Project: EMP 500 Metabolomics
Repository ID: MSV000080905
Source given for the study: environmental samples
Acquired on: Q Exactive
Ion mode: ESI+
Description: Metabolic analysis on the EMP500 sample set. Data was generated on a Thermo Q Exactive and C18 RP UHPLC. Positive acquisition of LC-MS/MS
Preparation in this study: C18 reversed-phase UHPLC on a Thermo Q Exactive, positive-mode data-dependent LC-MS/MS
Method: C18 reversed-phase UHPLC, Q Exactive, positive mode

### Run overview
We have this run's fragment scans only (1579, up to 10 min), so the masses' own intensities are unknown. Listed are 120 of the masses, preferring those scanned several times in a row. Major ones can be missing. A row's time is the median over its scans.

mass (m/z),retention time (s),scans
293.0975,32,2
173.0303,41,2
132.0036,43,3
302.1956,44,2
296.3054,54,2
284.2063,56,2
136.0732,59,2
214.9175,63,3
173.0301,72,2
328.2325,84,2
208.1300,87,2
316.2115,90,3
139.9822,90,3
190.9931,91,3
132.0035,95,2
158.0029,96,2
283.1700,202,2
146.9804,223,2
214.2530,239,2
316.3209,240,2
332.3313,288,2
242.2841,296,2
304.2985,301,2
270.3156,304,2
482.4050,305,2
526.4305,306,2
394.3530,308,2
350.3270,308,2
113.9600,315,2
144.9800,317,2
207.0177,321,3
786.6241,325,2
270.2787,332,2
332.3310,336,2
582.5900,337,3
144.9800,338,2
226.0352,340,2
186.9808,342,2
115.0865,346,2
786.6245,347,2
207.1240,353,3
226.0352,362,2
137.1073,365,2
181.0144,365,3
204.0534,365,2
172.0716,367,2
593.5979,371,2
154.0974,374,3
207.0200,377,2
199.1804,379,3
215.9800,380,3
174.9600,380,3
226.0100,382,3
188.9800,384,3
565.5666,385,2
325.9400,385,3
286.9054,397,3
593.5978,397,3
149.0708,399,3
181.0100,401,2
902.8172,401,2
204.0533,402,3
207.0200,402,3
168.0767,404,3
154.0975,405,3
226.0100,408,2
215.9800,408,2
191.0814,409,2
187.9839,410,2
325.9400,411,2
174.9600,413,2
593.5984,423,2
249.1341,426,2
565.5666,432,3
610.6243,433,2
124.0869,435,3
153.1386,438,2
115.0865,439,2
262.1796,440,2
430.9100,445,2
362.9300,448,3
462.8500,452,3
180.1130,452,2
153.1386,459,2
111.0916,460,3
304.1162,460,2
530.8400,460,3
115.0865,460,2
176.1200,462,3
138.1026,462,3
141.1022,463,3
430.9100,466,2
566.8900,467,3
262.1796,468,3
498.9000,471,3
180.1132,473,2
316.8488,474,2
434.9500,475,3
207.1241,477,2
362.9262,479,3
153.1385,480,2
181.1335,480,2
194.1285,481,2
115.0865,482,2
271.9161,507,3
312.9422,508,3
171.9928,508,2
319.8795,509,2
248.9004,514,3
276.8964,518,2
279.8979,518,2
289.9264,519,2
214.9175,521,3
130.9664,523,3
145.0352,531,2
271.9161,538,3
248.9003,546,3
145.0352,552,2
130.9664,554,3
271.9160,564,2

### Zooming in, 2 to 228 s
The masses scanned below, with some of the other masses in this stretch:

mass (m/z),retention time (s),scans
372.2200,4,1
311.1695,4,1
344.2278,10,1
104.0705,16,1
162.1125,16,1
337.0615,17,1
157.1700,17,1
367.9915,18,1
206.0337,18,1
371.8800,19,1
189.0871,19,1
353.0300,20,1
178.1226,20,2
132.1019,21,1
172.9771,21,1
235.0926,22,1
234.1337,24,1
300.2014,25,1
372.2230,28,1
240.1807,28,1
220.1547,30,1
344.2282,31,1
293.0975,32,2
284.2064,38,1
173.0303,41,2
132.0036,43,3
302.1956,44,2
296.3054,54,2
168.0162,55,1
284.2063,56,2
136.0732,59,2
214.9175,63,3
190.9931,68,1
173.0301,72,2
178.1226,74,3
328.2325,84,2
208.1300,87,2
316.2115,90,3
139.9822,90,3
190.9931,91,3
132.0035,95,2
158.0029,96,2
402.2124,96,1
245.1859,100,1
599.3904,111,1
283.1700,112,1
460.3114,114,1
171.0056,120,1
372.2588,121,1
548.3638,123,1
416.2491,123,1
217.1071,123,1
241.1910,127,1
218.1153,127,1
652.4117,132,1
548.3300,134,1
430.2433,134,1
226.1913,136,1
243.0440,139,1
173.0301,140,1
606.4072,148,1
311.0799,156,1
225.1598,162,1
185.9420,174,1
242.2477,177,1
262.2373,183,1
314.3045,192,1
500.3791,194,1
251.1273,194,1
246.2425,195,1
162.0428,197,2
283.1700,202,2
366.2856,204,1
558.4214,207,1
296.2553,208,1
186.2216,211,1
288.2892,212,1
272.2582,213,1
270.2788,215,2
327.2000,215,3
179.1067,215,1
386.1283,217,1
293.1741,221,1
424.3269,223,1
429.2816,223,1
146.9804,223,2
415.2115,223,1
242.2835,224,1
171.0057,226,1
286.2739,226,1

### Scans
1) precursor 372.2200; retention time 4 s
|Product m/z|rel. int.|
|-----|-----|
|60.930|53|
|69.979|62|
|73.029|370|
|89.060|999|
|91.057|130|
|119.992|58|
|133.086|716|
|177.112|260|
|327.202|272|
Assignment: Likely formula C15H30O9 ([M+NH4]+, ion C15H34NO9+). Class: Carboxylic acids and derivatives.
Peak formulas, by exact mass: 73.029 = C3H5O2+; 89.060 = C4H9O2+; 133.086 = C6H13O3+; 177.112 = C8H17O4+ (C7H17NO5 lost); 327.202 = C14H31O8+ (CH3NO lost)
Structure candidates for C15H30O9 [M+NH4]+, most likely first: O=COCCOCCOCCOCCOCCOCCOCCO (in silico), p=0.22; O=C(O)CCOCCOCCOCCOCCOCCOCCO, p=0.05; other, p=0.73

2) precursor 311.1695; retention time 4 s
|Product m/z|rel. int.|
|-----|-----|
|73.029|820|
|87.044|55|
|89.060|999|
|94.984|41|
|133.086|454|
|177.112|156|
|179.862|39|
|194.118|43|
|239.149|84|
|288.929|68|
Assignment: Likely formula C13H26O8 ([M+H]+, ion C13H27O8+). Class: Carboxylic acids and derivatives.
Peak formulas, by exact mass: 73.029 = C3H5O2+; 87.044 = C4H7O2+; 89.060 = C4H9O2+; 133.086 = C6H13O3+ (C7H14O5 lost); 177.112 = C8H17O4+ (C5H10O4 lost); 239.149 = C10H23O6+ (C3H4O2 lost)
Structure candidates for C13H26O8 [M+H]+, most likely first: O=COCCOCCOCCOCCOCCOCCO, p=0.58; O=C(O)CCOCCOCCOCCOCCOCCO, p=0.03; other, p=0.39

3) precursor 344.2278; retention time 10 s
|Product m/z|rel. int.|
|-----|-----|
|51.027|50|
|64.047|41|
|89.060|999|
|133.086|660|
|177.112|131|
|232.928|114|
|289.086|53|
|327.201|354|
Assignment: C14H30O8, seen as [M+NH4]+; assigned to heptaethylene glycol, OCCOCCOCCOCCOCCOCCOCCO. Class: Organooxygen compounds.
Peak formulas, by exact mass: 89.060 = C4H9O2+ from *CCOCCO; 133.086 = C6H13O3+ from *CCOCCOCCO; 177.112 = C8H17O4+ from *CCOCCOCCOCCO; 327.201 = C14H31O8+ (NH3 lost)
Structure candidates for C14H30O8 [M+NH4]+, most likely first: heptaethylene glycol, OCCOCCOCCOCCOCCOCCOCCO, p=0.94; other, p=0.06

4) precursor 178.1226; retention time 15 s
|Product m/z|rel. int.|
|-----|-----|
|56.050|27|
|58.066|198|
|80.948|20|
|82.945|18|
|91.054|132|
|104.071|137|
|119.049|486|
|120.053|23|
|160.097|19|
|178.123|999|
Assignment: Composition C11H16NO+; not identified further.
Peak formulas, by exact mass: 56.050 = C3H6N+ (C8H10O lost); 58.066 = C3H8N+ (C8H8O lost); 91.054 = C7H7+ (C4H9NO lost); 119.049 = C8H7O+ (C3H9N lost); 178.123 = C11H16NO+ (precursor)
Structure candidates for C11H16NO [M]+, most likely first: (3-formylphenyl)methyl-trimethylazanium, C[N+](C)(C)Cc1cccc(C=O)c1, p=0.22; (2-formylphenyl)methyl-trimethylazanium, C[N+](C)(C)Cc1ccccc1C=O, p=0.22; trimethyl(phenacyl)azanium, C[N+](C)(C)CC(=O)c1ccccc1, p=0.16; (4-formylphenyl)methyl-trimethylazanium, C[N+](C)(C)Cc1ccc(C=O)cc1, p=0.04; other, p=0.36

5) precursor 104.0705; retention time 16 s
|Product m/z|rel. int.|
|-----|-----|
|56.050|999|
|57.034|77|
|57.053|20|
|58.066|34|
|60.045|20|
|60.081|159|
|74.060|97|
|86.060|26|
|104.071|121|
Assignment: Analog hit: threonine | CC(O)C(N)C(=O)O | [M+H]+ | delta -15.9949 | -O. That gives C4H9NO2 ([M+H]+). Probably one oxygen fewer (a deoxy form); the site is not known. The link is tentative.
Peak formulas, by exact mass: 56.050 = C3H6N+ (CH4O2 lost); 57.034 = C3H5O+ (CH5NO lost); 58.066 = C3H8N+ (CH2O2 lost); 60.045 = C2H6NO+ (C2H4O lost); 74.060 = C3H8NO+ (CH2O lost); 86.060 = C4H8NO+ (H2O lost); 104.071 = C4H10NO2+ (precursor)

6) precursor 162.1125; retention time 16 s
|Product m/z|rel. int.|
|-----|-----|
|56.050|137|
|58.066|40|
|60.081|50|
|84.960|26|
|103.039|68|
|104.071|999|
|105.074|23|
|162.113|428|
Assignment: Composition C7H16NO3+; not identified further.
Peak formulas, by exact mass: 56.050 = C3H6N+ (C4H10O3 lost); 60.081 = C3H10N+ (C4H6O3 lost); 103.039 = C4H7O3+ (C3H9N lost); 104.071 = C4H10NO2+ (C3H6O lost); 162.113 = C7H16NO3+ (precursor)

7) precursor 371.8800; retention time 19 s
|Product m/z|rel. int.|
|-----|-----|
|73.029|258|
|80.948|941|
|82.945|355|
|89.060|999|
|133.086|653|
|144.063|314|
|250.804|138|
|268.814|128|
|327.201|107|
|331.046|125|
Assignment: Fragments with one fitting formula: 89.060 C4H9O2+, 73.029 C3H5O2+. Possible markers: 89.060 (polyethylene glycol unit).

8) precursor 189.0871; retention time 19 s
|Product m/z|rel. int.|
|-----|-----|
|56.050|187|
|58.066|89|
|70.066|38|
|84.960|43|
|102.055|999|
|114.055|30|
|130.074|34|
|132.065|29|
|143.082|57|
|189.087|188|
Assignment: Composition C7H13N2O4+; not identified further. Class: Carboxylic acids and derivatives. May be an in-source fragment.
Peak formulas, by exact mass: 56.050 = C3H6N+ (C4H7NO4 lost); 58.066 = C3H8N+ (C4H5NO4 lost); 102.055 = C4H8NO2+ (C3H5NO2 lost); 143.082 = C6H11N2O2+ (CH2O2 lost); 189.087 = C7H13N2O4+ (precursor)

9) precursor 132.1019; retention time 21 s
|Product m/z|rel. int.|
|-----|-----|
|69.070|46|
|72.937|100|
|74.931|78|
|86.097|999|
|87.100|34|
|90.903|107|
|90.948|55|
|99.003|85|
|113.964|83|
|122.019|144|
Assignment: Likely formula C6H13NO2 ([M+H]+, ion C6H14NO2+). Class: Carboxylic acids and derivatives.
Peak formulas, by exact mass: 69.070 = C5H9+ (CH5NO2 lost); 86.097 = C5H12N+ (CH2O2 lost)
Structure candidates for C6H13NO2 [M+H]+, most likely first: Leucine, CC(C)CC(N)C(=O)O, p=0.17; Isoleucine, CCC(C)C(N)C(=O)O, p=0.12; Norleucine, CCCCC(N)C(=O)O, p=0.05; other, p=0.66

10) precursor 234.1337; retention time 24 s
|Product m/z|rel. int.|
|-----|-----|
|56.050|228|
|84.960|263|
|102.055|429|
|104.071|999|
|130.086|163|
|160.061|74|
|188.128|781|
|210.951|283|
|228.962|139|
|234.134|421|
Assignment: Likely formula C10H19NO5 ([M+H]+, ion C10H20NO5+). Class: Carboxylic acids and derivatives.
Peak formulas, by exact mass: 56.050 = C3H6N+ (C7H14O5 lost); 102.055 = C4H8NO2+ (C6H12O3 lost); 104.071 = C4H10NO2+ (C6H10O3 lost); 130.086 = C6H12NO2+ (C4H8O3 lost); 160.061 = C6H10NO4+ (C4H10O lost); 188.128 = C9H18NO3+ (CH2O2 lost); 234.134 = C10H20NO5+ (precursor)
Structure candidates for C10H19NO5 [M+H]+, most likely first: CC(C)CC(NC(C(=O)O)C(C)O)C(=O)O, p=0.45; other, p=0.55

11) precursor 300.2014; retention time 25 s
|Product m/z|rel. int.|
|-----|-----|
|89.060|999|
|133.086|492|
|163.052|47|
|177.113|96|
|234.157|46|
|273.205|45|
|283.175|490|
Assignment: C12H26O7, seen as [M+NH4]+; assigned to Hexaethylene glycol, OCCOCCOCCOCCOCCOCCO. Class: Organooxygen compounds.
Peak formulas, by exact mass: 89.060 = C4H9O2+ from *CCOCCO; 133.086 = C6H13O3+ from *CCOCCOCCO; 283.175 = C12H27O7+ (NH3 lost)
Structure candidates for C12H26O7 [M+NH4]+, most likely first: Hexaethylene glycol, OCCOCCOCCOCCOCCOCCO, p=0.94; other, p=0.06

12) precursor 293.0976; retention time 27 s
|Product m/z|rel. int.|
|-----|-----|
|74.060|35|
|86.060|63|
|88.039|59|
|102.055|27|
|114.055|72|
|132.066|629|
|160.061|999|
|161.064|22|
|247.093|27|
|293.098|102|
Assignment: [M+H]+, C10H16N2O8, O=C(O)CN(CCN(CC(=O)O)CC(=O)O)CC(=O)O, EDTA [level 2]. (Organic acids and derivatives / Carboxylic acids and derivatives).
Peak formulas, by exact mass: 74.060 = C3H8NO+; 86.060 = C4H8NO+; 88.039 = C3H6NO2+; 102.055 = C4H8NO2+ (C6H9NO6 lost); 114.055 = C5H8NO2+ (C5H9NO6 lost); 132.066 = C5H10NO3+ (C5H7NO5 lost); 160.061 = C6H10NO4+ from *CCN(CC(=O)O)CC(=O)O; 247.093 = C9H15N2O6+ (CH2O2 lost); 293.098 = C10H17N2O8+ (precursor)

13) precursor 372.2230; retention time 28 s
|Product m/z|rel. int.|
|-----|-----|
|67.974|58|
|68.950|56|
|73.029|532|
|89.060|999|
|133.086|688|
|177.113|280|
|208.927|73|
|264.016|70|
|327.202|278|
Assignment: Likely formula C15H30O9 ([M+NH4]+, ion C15H34NO9+). Class: Carboxylic acids and derivatives.
Peak formulas, by exact mass: 73.029 = C3H5O2+; 89.060 = C4H9O2+; 133.086 = C6H13O3+; 177.113 = C8H17O4+ (C7H17NO5 lost); 327.202 = C14H31O8+ (CH3NO lost)
Structure candidates for C15H30O9 [M+NH4]+, most likely first: O=COCCOCCOCCOCCOCCOCCOCCO (in silico), p=0.22; O=C(O)CCOCCOCCOCCOCCOCCOCCO, p=0.05; other, p=0.73

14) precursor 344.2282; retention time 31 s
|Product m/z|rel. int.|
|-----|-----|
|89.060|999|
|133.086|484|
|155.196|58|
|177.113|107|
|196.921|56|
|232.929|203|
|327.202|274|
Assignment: C14H30O8, seen as [M+NH4]+; assigned to heptaethylene glycol, OCCOCCOCCOCCOCCOCCOCCO. Class: Organooxygen compounds.
Peak formulas, by exact mass: 89.060 = C4H9O2+ from *CCOCCO; 133.086 = C6H13O3+ from *CCOCCOCCO; 177.113 = C8H17O4+ from *CCOCCOCCOCCO; 327.202 = C14H31O8+ (NH3 lost)
Structure candidates for C14H30O8 [M+NH4]+, most likely first: heptaethylene glycol, OCCOCCOCCOCCOCCOCCOCCO, p=0.94; other, p=0.06

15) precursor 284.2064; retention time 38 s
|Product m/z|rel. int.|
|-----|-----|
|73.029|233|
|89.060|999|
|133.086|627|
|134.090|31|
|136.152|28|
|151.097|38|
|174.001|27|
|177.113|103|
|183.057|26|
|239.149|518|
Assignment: Likely formula C12H26O6 ([M+NH4]+, ion C12H30NO6+). Class: Organooxygen compounds.
Peak formulas, by exact mass: 73.029 = C3H5O2+; 89.060 = C4H9O2+; 133.086 = C6H13O3+; 239.149 = C10H23O6+ (C2H7N lost)
Structure candidates for C12H26O6 [M+NH4]+, most likely first: 3,6,9,12,15-Pentaoxaheptadecan-1-ol, CCOCCOCCOCCOCCOCCO, p=0.54; other, p=0.46

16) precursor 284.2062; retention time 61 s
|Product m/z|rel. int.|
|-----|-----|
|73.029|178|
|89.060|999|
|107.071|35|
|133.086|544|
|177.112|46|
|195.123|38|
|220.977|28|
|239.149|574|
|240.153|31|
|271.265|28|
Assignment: Likely formula C12H26O6 ([M+NH4]+, ion C12H30NO6+). Class: Organooxygen compounds.
Peak formulas, by exact mass: 73.029 = C3H5O2+; 89.060 = C4H9O2+; 133.086 = C6H13O3+; 239.149 = C10H23O6+ (C2H7N lost)
Structure candidates for C12H26O6 [M+NH4]+, most likely first: 3,6,9,12,15-Pentaoxaheptadecan-1-ol, CCOCCOCCOCCOCCOCCO, p=0.54; other, p=0.46

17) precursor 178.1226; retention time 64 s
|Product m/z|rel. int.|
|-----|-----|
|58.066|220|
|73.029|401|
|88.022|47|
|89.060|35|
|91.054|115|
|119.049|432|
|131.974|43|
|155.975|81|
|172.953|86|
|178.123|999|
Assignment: Composition C11H16NO+; not identified further.
Peak formulas, by exact mass: 58.066 = C3H8N+ (C8H8O lost); 91.054 = C7H7+ (C4H9NO lost); 119.049 = C8H7O+ (C3H9N lost); 178.123 = C11H16NO+ (precursor)
Structure candidates for C11H16NO [M]+, most likely first: trimethyl(phenacyl)azanium, C[N+](C)(C)CC(=O)c1ccccc1, p=0.40; (2-formylphenyl)methyl-trimethylazanium, C[N+](C)(C)Cc1ccccc1C=O, p=0.14; (3-formylphenyl)methyl-trimethylazanium, C[N+](C)(C)Cc1cccc(C=O)c1, p=0.10; (4-formylphenyl)methyl-trimethylazanium, C[N+](C)(C)Cc1ccc(C=O)cc1, p=0.03; other, p=0.33

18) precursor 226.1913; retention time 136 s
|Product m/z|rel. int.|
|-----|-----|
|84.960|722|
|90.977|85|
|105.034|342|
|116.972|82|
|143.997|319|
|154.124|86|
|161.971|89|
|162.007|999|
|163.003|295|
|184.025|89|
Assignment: Fragments with one fitting formula: 154.124 C9H16NO+.

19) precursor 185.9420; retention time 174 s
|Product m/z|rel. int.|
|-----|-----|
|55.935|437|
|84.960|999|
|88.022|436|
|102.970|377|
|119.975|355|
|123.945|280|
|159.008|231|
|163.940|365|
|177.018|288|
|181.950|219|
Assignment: Likely inorganic or metal-containing ion.

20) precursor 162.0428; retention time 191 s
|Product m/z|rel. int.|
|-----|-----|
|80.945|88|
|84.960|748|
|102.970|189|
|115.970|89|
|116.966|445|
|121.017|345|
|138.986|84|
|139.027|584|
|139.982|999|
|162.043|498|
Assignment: Mass differences fit C3H9N to 102.970.

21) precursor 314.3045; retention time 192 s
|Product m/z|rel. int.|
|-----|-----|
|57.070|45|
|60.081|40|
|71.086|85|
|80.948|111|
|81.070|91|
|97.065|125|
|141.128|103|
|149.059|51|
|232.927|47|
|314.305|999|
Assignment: Best ion formula, uncertain: C19H40NO2+. This scan alone may not settle the call.
Peak formulas, by exact mass: 57.070 = C4H9+; 60.081 = C3H10N+; 71.086 = C5H11+; 81.070 = C6H9+; 97.065 = C6H9O+; 141.128 = C9H17O+ (C10H23NO lost); 314.305 = C19H40NO2+ (precursor)

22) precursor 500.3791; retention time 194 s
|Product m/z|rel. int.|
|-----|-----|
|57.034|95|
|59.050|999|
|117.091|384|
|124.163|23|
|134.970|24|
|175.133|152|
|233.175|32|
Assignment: Likely PPG (8), CC(O)COC(C)COC(C)COC(C)COC(C)COC(C)COC(C)COC(C)CO (C24H50O9, [M+NH4]+). Class: Organooxygen compounds.
Peak formulas, by exact mass: 57.034 = C3H5O+; 59.050 = C3H7O+; 117.091 = C6H13O2+; 175.133 = C9H19O3+
Structure candidates for C24H50O9 [M+NH4]+, most likely first: PPG (8), CC(O)COC(C)COC(C)COC(C)COC(C)COC(C)COC(C)COC(C)CO, p=0.72; CC(O)COC(C)COC(C)COC(C)COCC(C)OCC(C)OCC(C)OCC(C)O, p=0.06; other, p=0.22

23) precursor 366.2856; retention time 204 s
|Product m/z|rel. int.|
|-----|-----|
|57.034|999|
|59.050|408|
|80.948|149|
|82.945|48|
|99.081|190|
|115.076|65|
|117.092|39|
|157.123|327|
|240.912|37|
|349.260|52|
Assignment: Likely formula C18H36O6 ([M+NH4]+, ion C18H40NO6+).
Peak formulas, by exact mass: 57.034 = C3H5O+; 59.050 = C3H7O+; 99.081 = C6H11O+; 115.076 = C6H11O2+; 157.123 = C9H17O2+; 349.260 = C18H37O6+ (NH3 lost)
Structure candidates for C18H36O6 [M+NH4]+, most likely first: C=CCOCC(C)OCC(C)OCC(C)OCC(C)OCC(C)O, p=0.38; C=CCOC(C)COC(C)COC(C)COC(C)COC(C)CO, p=0.17; CC1COC(C)COC(C)COC(C)COC(C)COC(C)CO1, p=0.16; other, p=0.29

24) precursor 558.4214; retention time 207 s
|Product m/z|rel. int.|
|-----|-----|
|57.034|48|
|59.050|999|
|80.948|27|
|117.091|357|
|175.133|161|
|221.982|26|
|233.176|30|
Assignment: C27H56O10, seen as [M+NH4]+; assigned to PPG (9), CC(O)COC(C)COC(C)COC(C)COC(C)COC(C)COC(C)COC(C)COC(C)CO. Class: Organooxygen compounds.
Peak formulas, by exact mass: 57.034 = C3H5O+; 59.050 = C3H7O+; 117.091 = C6H13O2+; 175.133 = C9H19O3+
Structure candidates for C27H56O10 [M+NH4]+, most likely first: PPG (9), CC(O)COC(C)COC(C)COC(C)COC(C)COC(C)COC(C)COC(C)COC(C)CO, p=0.97; other, p=0.03

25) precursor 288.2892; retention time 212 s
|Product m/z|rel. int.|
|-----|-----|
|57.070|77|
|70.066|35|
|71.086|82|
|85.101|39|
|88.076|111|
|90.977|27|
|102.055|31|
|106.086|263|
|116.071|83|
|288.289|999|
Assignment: Composition C17H38NO2+; not identified further. Class: Fatty Acyls.
Peak formulas, by exact mass: 57.070 = C4H9+; 71.086 = C5H11+; 85.101 = C6H13+; 288.289 = C17H38NO2+ (precursor)

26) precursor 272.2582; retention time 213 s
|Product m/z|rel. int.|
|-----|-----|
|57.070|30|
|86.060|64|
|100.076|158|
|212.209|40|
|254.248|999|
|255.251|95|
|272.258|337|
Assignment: Likely formula C16H33NO2 ([M+H]+, ion C16H34NO2+).
Peak formulas, by exact mass: 86.060 = C4H8NO+ (C12H26O lost); 100.076 = C5H10NO+ (C11H24O lost); 254.248 = C16H32NO+ (H2O lost); 272.258 = C16H34NO2+ (precursor)
Structure candidates for C16H33NO2 [M+H]+, most likely first: CCCCCCCCCCCCN1CCOC(O)C1 (in silico), p=0.11; other, p=0.89

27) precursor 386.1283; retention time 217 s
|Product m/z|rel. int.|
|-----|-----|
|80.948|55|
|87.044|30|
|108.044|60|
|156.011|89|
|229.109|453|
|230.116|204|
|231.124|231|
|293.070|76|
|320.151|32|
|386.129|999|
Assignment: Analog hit: Sulfapyrazole | Cc1cc(NS(=O)(=O)c2ccc(N)cc2)n(-c2ccccc2)n1 | [M+H]+ | delta +57.0215 | +C2H3NO. So [M+H]+ of C18H19N5O3S. The formula is firmer than the structure.
Peak formulas, by exact mass: 108.044 = C6H6NO+; 156.011 = C6H6NO2S+; 229.109 = C12H13N4O+ (C6H7NO2S lost); 230.116 = C12H14N4O+•; 231.124 = C12H15N4O+ (C6H5NO2S lost); 293.070 = C12H13N4O3S+ (C6H7N lost); 386.129 = C18H20N5O3S+ (precursor)

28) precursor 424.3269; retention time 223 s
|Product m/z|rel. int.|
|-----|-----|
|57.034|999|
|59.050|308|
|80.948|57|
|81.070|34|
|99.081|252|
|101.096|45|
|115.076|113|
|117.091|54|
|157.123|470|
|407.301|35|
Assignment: [M+NH4]+ of C21H42O7; best candidate, uncertain: C=CCOCC(C)OCC(C)OCC(C)OCC(C)OCC(C)OCC(C)O. Class: Organooxygen compounds.
Peak formulas, by exact mass: 57.034 = C3H5O+; 59.050 = C3H7O+; 99.081 = C6H11O+; 101.096 = C6H13O+; 115.076 = C6H11O2+; 117.091 = C6H13O2+; 157.123 = C9H17O2+
Structure candidates for C21H42O7 [M+NH4]+, most likely first: C=CCOCC(C)OCC(C)OCC(C)OCC(C)OCC(C)OCC(C)O, p=0.61; C=CCOC(C)COC(C)COC(C)COC(C)COC(C)COC(C)CO (in silico), p=0.03; other, p=0.36

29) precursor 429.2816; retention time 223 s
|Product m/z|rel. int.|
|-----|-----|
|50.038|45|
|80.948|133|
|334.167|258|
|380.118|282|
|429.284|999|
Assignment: Elutes with scan 28, and together they fit one molecule, C21H42O7, as [M+NH4]+ there and [M+Na]+ here. So this ion is probably C21H42NaO7+.

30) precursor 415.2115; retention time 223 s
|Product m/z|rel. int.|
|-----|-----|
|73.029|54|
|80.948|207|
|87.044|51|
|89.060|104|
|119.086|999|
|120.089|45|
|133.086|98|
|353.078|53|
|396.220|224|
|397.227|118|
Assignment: Best ion formula, uncertain: C24H31O6+.
Peak formulas, by exact mass: 73.029 = C3H5O2+; 87.044 = C4H7O2+; 119.086 = C9H11+
Structure candidates, most likely first: Dimethyldibenzylidene sorbitol, Cc1ccc(C2OC3COC(c4ccc(C)c(C)c4)OC3C(C(O)CO)O2)cc1C as [M+H]+, p=0.08; CCc1ccc(C2OC3COC(c4ccc(CC)cc4)OC3C(C(O)CO)O2)cc1 as [M+H]+, p=0.04; Schizandrin, COc1cc2c(c(OC)c1OC)-c1c(cc(OC)c(OC)c1OC)CC(C)(O)C(C)C2 as [M+H-H2O]+, p=0.03; other, p=0.85

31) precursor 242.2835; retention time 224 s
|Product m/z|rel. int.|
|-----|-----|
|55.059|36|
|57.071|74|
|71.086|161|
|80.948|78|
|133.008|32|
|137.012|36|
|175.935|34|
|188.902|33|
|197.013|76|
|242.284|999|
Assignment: Composition C16H36N+; not identified further.

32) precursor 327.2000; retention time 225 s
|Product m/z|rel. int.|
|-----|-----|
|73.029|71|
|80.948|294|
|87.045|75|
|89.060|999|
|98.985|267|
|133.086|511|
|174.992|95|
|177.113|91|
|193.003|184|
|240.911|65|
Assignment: Likely heptaethylene glycol, OCCOCCOCCOCCOCCOCCOCCO (C14H30O8, [M+H]+). Class: Organooxygen compounds. This scan alone may not settle the call.
Peak formulas, by exact mass: 73.029 = C3H5O2+; 87.045 = C4H7O2+; 89.060 = C4H9O2+ from *CCOCCO; 133.086 = C6H13O3+ from *CCOCCOCCO; 177.113 = C8H17O4+ from *CCOCCOCCOCCO
Structure candidates for C14H30O8 [M+H]+, most likely first: heptaethylene glycol, OCCOCCOCCOCCOCCOCCOCCO, p=0.82; other, p=0.18

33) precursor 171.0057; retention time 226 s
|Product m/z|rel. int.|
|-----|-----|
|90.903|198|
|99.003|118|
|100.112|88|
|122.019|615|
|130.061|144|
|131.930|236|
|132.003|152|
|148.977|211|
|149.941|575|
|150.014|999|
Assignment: Best ion formula, uncertain: C8H4NaO3+. This ion alone may not settle the call. Some main peaks are unassigned, so the spectrum may be mixed.

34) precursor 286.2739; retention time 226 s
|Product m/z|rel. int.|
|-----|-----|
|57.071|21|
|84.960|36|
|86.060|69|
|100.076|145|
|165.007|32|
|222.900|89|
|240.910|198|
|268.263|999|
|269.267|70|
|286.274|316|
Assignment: Composition C17H36NO2+; not identified further. This scan alone may not settle the call.
Peak formulas, by exact mass: 86.060 = C4H8NO+; 100.076 = C5H10NO+ (C12H26O lost); 268.263 = C17H34NO+ (H2O lost); 286.274 = C17H36NO2+ (precursor)

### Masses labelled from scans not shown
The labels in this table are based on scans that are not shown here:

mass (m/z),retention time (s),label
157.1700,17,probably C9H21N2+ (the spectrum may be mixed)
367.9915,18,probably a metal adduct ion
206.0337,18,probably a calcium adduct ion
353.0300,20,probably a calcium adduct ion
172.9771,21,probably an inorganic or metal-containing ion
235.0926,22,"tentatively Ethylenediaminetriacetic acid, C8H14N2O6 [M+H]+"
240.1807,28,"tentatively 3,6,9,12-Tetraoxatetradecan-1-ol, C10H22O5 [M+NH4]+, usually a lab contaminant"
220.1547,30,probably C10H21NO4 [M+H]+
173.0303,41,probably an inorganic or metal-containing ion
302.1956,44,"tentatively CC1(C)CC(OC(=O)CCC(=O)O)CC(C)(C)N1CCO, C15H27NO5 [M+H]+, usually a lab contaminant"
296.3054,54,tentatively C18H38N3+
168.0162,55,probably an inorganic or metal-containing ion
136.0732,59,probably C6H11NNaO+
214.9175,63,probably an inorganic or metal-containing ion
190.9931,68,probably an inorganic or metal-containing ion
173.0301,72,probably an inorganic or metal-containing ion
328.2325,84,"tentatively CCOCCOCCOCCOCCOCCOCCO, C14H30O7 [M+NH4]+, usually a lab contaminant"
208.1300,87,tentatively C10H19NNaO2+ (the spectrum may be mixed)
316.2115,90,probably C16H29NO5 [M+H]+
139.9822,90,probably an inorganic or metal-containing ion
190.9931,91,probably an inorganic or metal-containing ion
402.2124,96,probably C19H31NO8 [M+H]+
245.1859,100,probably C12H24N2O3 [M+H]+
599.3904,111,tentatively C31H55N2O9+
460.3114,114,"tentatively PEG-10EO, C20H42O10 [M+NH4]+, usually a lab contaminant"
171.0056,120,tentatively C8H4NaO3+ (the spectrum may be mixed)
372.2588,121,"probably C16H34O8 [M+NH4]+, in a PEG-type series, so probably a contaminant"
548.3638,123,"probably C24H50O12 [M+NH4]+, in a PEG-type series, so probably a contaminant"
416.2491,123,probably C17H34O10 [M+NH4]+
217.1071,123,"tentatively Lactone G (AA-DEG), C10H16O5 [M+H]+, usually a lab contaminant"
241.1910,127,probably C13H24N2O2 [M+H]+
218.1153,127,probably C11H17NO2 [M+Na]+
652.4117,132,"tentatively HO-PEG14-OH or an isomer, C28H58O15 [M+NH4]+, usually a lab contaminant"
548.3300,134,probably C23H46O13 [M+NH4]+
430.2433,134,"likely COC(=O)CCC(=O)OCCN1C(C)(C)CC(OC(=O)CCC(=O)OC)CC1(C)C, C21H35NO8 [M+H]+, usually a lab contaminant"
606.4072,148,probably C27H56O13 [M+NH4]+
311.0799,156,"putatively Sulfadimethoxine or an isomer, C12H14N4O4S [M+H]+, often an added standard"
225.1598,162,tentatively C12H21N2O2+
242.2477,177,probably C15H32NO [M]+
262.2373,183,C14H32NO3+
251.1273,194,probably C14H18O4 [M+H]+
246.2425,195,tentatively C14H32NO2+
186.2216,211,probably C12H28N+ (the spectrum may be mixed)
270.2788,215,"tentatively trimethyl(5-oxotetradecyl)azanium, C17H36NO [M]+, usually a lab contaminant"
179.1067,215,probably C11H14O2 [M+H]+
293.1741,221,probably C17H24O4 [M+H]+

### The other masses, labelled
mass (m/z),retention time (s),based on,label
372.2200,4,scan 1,probably C15H30O9 [M+NH4]+
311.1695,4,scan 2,probably C13H26O8 [M+H]+
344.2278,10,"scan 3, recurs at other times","heptaethylene glycol, C14H30O8 [M+NH4]+, usually a lab contaminant (perhaps background, or a peak's tail)"
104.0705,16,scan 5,probably C4H9NO2 [M+H]+
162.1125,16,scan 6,C7H16NO3+
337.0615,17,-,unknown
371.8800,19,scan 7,unknown
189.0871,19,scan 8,C7H13N2O4+
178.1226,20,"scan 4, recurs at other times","C11H16NO+ (perhaps background, or a peak's tail)"
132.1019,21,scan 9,probably C6H13NO2 [M+H]+
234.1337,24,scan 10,probably C10H19NO5 [M+H]+
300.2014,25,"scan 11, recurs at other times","Hexaethylene glycol, C12H26O7 [M+NH4]+, usually a lab contaminant (perhaps background, or a peak's tail)"
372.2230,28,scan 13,probably C15H30O9 [M+NH4]+
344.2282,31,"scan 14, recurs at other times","heptaethylene glycol, C14H30O8 [M+NH4]+, usually a lab contaminant (perhaps background, or a peak's tail)"
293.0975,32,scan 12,"putatively EDTA, C10H16N2O8 [M+H]+, usually a lab contaminant"
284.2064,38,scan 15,probably C12H26O6 [M+NH4]+
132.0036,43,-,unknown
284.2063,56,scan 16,probably C12H26O6 [M+NH4]+
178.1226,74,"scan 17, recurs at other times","C11H16NO+ (perhaps background, or a peak's tail)"
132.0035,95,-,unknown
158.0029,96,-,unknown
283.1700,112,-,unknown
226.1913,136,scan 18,unknown
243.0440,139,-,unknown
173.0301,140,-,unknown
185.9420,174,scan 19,probably an inorganic or metal-containing ion
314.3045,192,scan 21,tentatively C19H40NO2+
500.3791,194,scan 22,"likely PPG (8), C24H50O9 [M+NH4]+, usually a lab contaminant"
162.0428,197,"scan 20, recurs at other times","unknown (perhaps background, or a peak's tail)"
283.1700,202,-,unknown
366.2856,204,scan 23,probably C18H36O6 [M+NH4]+
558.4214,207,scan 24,"PPG (9), C27H56O10 [M+NH4]+, usually a lab contaminant"
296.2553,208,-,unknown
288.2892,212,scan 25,C17H38NO2+
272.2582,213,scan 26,probably C16H33NO2 [M+H]+
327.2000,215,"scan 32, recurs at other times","likely heptaethylene glycol, C14H30O8 [M+H]+, usually a lab contaminant (perhaps background, or a peak's tail)"
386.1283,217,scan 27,probably C18H19N5O3S [M+H]+
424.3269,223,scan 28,"tentatively C=CCOCC(C)OCC(C)OCC(C)OCC(C)OCC(C)OCC(C)O, C21H42O7 [M+NH4]+, usually a lab contaminant"
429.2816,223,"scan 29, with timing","probably [M+Na]+ of the molecule that gives 424.3269 (tentatively C=CCOCC(C)OCC(C)OCC(C)OCC(C)OCC(C)OCC(C)O), usually a lab contaminant"
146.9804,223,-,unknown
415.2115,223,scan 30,tentatively C24H31O6+
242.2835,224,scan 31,probably C16H36N+
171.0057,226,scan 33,tentatively C8H4NaO3+ (the spectrum may be mixed)
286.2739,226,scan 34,probably C17H36NO2+

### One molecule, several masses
- At 223 s, 2 masses probably come from one molecule, tentatively C=CCOCC(C)OCC(C)OCC(C)OCC(C)OCC(C)OCC(C)O (C21H42O7), usually a lab contaminant: 424.3269 [M+NH4]+ and 429.2816 [M+Na]+.